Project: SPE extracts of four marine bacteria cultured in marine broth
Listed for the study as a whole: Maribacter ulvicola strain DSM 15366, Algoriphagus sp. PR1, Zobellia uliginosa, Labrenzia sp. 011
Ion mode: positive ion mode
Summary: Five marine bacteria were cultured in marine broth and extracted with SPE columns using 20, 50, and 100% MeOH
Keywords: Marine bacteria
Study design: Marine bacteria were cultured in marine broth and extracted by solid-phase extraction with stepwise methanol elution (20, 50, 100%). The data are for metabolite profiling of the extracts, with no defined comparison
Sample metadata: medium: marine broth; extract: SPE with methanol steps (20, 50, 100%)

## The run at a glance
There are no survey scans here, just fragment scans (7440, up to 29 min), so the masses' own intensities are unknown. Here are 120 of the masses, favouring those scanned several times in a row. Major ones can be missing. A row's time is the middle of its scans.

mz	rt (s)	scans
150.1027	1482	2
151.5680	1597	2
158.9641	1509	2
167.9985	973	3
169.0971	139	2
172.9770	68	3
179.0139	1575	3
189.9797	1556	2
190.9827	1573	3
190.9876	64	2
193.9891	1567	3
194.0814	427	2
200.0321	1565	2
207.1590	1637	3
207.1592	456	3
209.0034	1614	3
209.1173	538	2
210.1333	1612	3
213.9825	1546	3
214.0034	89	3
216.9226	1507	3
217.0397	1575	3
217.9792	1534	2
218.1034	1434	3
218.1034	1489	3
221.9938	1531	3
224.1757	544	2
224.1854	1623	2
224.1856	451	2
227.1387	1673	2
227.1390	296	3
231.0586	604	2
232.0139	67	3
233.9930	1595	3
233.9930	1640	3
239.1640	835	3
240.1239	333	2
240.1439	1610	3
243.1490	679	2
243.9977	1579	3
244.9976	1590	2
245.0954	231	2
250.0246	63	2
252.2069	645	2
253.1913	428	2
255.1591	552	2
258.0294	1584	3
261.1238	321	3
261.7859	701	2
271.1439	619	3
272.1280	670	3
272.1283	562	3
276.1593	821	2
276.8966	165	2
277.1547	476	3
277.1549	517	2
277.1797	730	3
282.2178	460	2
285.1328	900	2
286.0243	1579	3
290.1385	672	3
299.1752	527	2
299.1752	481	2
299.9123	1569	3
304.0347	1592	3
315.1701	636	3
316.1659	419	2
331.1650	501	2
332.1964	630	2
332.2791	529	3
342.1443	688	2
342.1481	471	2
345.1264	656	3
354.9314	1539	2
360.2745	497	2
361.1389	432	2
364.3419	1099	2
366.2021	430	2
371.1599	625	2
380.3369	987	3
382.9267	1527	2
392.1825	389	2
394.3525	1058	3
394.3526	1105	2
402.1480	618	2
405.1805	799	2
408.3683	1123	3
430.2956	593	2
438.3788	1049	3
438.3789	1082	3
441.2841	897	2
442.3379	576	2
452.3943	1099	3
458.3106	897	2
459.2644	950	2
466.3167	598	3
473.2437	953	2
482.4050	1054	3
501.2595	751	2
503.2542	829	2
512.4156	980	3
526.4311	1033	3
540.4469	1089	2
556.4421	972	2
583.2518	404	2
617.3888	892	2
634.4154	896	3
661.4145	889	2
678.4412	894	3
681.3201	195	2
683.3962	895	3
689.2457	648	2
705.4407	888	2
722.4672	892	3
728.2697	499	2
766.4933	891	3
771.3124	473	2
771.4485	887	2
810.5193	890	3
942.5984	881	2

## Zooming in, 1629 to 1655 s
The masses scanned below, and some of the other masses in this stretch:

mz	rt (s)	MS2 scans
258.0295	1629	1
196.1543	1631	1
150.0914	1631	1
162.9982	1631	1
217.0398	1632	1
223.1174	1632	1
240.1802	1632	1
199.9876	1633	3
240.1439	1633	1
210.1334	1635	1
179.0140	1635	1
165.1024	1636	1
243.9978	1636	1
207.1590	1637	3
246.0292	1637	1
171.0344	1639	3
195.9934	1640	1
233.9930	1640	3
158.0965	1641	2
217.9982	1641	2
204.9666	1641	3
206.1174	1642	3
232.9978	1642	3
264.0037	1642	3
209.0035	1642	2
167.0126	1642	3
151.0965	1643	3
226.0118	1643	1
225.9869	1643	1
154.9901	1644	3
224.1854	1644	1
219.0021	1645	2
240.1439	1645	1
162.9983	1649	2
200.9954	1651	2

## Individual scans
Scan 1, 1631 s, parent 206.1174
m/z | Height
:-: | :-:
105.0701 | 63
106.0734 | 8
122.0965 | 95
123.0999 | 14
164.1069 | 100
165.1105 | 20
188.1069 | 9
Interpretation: Ion C12H16NO2+, likely [M+H]+ of C12H15NO2; structure open.
Fragment ions: 105.0701 = C8H9+ | 122.0965 = C8H12N+ (loss of C4H4O2) | 164.1069 = C10H14NO+ (loss of C2H2O) | 188.1069 = C12H14NO+ (loss of H2O)

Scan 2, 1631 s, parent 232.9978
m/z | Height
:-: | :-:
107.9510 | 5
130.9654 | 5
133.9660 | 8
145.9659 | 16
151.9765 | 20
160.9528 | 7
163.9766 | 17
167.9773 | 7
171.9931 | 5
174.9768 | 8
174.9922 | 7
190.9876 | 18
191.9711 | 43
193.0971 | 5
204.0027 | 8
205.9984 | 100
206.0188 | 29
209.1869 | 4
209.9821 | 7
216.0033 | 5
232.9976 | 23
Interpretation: Likely inorganic or metal-containing ion.

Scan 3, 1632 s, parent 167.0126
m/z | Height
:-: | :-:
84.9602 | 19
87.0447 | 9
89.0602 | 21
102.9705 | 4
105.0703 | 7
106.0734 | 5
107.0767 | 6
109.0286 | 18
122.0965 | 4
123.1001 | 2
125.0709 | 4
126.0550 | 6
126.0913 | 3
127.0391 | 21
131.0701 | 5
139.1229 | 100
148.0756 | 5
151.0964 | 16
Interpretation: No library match. No confident formula. Small ions: 87.0447 C4H7O2+.

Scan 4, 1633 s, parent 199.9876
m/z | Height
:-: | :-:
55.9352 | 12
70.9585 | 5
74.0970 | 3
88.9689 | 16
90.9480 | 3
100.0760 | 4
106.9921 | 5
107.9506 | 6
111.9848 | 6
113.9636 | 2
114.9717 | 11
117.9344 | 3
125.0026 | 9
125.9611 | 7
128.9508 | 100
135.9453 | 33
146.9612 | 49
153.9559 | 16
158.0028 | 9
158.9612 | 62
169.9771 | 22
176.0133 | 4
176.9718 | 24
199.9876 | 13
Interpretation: Likely inorganic or metal-containing ion.

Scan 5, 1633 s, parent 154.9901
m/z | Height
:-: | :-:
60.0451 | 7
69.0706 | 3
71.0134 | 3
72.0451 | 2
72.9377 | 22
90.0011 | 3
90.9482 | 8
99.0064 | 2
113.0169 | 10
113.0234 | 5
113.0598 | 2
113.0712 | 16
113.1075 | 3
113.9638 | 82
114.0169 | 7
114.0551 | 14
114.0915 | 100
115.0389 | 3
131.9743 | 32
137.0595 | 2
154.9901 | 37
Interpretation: Reads as iron adduct ion (FeC4H7N2O+).

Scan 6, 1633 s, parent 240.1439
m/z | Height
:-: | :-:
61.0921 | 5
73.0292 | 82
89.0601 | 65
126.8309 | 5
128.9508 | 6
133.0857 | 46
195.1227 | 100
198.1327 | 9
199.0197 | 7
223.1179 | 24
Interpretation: Ion formula C9H22NO6+; adduct and structure open. Class: Carboxylic acids and derivatives.
Fragment ions: 73.0292 = C3H5O2+ | 89.0601 = C4H9O2+ | 133.0857 = C6H13O3+ | 195.1227 = C8H19O5+ (loss of CH3NO) | 223.1179 = C9H19O6+ (loss of NH3)

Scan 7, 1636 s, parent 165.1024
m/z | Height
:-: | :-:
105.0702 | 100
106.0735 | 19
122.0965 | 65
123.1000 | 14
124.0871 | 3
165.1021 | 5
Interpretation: Ion formula C9H13N2O+; adduct and structure open.
Structure candidates for C9H12N2O [M+H]+, most likely first: Phenethylurea, NC(=O)NCCc1ccccc1 0.15 | something else 0.85
Fragment ions: 105.0702 = C8H9+ (loss of CH4N2O) | 122.0965 = C8H12N+ (loss of HNCO) | 165.1021 = C9H13N2O+ (precursor)

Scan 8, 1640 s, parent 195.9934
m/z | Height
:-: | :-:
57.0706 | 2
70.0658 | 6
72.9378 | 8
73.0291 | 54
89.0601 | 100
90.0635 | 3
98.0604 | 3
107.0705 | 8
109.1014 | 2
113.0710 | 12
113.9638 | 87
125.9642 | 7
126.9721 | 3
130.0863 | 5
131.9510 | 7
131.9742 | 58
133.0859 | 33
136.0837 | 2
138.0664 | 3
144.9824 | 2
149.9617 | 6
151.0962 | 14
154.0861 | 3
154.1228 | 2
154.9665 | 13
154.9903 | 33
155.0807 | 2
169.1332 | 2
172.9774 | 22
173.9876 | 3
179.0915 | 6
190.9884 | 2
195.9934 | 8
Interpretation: Likely inorganic or metal-containing ion.

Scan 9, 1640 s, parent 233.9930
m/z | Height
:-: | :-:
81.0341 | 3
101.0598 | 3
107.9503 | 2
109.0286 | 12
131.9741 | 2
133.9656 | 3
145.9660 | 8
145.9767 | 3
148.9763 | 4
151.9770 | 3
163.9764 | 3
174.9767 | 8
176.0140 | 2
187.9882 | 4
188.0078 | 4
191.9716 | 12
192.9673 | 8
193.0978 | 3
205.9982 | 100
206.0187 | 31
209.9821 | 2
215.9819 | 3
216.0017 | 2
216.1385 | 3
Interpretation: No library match. No confident formula. Losses from the precursor: CO to 205.9982.

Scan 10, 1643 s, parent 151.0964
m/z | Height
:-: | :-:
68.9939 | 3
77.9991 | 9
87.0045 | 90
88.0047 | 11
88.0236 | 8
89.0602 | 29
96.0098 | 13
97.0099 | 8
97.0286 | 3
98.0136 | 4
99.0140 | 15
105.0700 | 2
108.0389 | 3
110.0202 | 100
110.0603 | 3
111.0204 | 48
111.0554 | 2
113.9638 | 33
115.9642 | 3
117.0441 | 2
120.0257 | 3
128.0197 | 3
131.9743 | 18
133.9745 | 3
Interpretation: Ion formula probably C6H15O4+. Possibly formed in the source. Some main peaks are unassigned, so the spectrum may be mixed.

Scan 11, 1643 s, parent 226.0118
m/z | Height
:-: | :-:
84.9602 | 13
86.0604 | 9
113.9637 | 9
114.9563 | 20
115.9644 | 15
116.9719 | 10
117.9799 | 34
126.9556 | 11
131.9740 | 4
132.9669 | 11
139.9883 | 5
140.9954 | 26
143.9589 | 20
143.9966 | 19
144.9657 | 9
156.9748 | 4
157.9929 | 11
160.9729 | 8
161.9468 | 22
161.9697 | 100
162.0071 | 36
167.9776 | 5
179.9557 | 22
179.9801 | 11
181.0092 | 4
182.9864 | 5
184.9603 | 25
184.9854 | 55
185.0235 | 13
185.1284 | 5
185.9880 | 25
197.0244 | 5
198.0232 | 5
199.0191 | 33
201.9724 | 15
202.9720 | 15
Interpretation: Likely inorganic or metal-containing ion.

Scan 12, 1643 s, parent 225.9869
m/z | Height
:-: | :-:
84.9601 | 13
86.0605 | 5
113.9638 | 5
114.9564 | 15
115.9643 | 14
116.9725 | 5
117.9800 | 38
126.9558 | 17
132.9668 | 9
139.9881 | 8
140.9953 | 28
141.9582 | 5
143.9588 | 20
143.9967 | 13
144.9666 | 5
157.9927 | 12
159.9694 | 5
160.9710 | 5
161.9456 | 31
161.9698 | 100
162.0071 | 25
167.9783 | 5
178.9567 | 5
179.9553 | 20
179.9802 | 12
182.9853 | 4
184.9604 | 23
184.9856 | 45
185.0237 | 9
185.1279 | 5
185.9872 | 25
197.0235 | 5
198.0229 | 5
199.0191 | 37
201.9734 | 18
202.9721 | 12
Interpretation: Likely inorganic or metal-containing ion.

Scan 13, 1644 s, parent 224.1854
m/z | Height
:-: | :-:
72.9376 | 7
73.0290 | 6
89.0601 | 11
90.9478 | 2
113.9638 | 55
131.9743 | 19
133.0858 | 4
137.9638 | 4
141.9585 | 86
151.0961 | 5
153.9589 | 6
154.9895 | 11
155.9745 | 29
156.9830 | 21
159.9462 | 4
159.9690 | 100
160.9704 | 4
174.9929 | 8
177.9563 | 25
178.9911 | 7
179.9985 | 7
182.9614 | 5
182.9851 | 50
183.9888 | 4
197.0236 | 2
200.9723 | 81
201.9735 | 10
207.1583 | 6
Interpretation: Ion formula C10H26NO4+; adduct and structure open. Some main peaks are unassigned, so the spectrum may be mixed.

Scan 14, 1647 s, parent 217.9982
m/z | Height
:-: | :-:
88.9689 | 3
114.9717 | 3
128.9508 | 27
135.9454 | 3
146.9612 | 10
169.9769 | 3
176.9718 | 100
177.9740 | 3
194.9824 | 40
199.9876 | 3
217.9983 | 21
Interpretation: Likely inorganic or metal-containing ion.

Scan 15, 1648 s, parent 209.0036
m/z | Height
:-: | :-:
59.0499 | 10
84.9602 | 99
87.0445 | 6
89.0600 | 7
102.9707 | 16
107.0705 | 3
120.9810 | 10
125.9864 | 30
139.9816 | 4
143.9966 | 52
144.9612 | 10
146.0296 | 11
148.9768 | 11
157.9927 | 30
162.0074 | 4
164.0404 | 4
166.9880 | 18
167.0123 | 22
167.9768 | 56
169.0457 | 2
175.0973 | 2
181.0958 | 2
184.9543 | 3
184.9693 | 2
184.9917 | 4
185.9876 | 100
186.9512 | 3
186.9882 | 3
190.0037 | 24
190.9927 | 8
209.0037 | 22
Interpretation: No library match. No confident formula.

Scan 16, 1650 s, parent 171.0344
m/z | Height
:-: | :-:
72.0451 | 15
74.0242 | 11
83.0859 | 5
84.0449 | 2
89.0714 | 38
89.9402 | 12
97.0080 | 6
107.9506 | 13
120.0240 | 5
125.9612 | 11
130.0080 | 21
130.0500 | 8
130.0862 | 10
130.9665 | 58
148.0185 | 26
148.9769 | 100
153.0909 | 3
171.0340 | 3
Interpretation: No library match. No confident formula.

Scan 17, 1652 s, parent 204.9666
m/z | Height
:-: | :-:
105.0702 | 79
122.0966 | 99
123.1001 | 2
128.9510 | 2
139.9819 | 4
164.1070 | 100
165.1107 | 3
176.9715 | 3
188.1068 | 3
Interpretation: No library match. No confident formula.

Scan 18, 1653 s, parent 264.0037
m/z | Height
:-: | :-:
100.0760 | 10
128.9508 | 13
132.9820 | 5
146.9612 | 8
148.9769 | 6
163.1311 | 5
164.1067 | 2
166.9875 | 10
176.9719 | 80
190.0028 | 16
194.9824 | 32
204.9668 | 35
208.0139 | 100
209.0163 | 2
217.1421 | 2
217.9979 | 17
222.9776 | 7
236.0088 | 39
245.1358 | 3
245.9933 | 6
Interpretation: Likely inorganic or metal-containing ion.

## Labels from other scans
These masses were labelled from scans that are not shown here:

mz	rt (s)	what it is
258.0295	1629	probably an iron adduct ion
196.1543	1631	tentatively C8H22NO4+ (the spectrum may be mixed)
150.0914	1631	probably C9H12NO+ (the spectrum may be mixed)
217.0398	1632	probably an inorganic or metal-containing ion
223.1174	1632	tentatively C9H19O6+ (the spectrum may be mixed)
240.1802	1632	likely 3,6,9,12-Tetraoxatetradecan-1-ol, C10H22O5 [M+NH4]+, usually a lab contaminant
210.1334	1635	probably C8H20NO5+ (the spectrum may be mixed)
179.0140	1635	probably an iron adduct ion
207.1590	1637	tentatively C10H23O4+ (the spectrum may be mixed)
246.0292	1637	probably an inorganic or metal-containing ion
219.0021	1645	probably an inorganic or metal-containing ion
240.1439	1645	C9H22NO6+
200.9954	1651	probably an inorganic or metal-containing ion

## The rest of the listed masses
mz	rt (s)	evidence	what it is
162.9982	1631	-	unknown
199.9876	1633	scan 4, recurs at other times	probably an inorganic or metal-containing ion (perhaps background, or a peak's tail)
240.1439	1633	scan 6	C9H22NO6+
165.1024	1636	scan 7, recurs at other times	C9H13N2O+ (perhaps background, or a peak's tail)
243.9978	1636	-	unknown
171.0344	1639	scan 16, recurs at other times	unknown (perhaps background, or a peak's tail)
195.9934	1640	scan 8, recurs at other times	probably an inorganic or metal-containing ion (perhaps background, or a peak's tail)
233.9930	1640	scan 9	unknown
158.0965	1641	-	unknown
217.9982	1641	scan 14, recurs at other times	probably an inorganic or metal-containing ion (perhaps background, or a peak's tail)
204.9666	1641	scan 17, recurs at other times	unknown (perhaps background, or a peak's tail)
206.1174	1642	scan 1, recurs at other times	probably C12H15NO2 [M+H]+ (perhaps background, or a peak's tail)
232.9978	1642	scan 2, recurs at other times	probably an inorganic or metal-containing ion (perhaps background, or a peak's tail)
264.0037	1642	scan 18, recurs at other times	probably an inorganic or metal-containing ion (perhaps background, or a peak's tail)
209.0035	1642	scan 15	unknown
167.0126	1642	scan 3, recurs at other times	unknown (perhaps background, or a peak's tail)
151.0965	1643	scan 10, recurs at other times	tentatively C6H15O4+ (the spectrum may be mixed) (perhaps background, or a peak's tail)
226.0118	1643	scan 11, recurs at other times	probably an inorganic or metal-containing ion (perhaps background, or a peak's tail)
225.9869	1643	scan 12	probably an inorganic or metal-containing ion
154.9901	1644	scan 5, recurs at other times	probably an iron adduct ion (perhaps background, or a peak's tail)
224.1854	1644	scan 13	probably C10H26NO4+ (the spectrum may be mixed)
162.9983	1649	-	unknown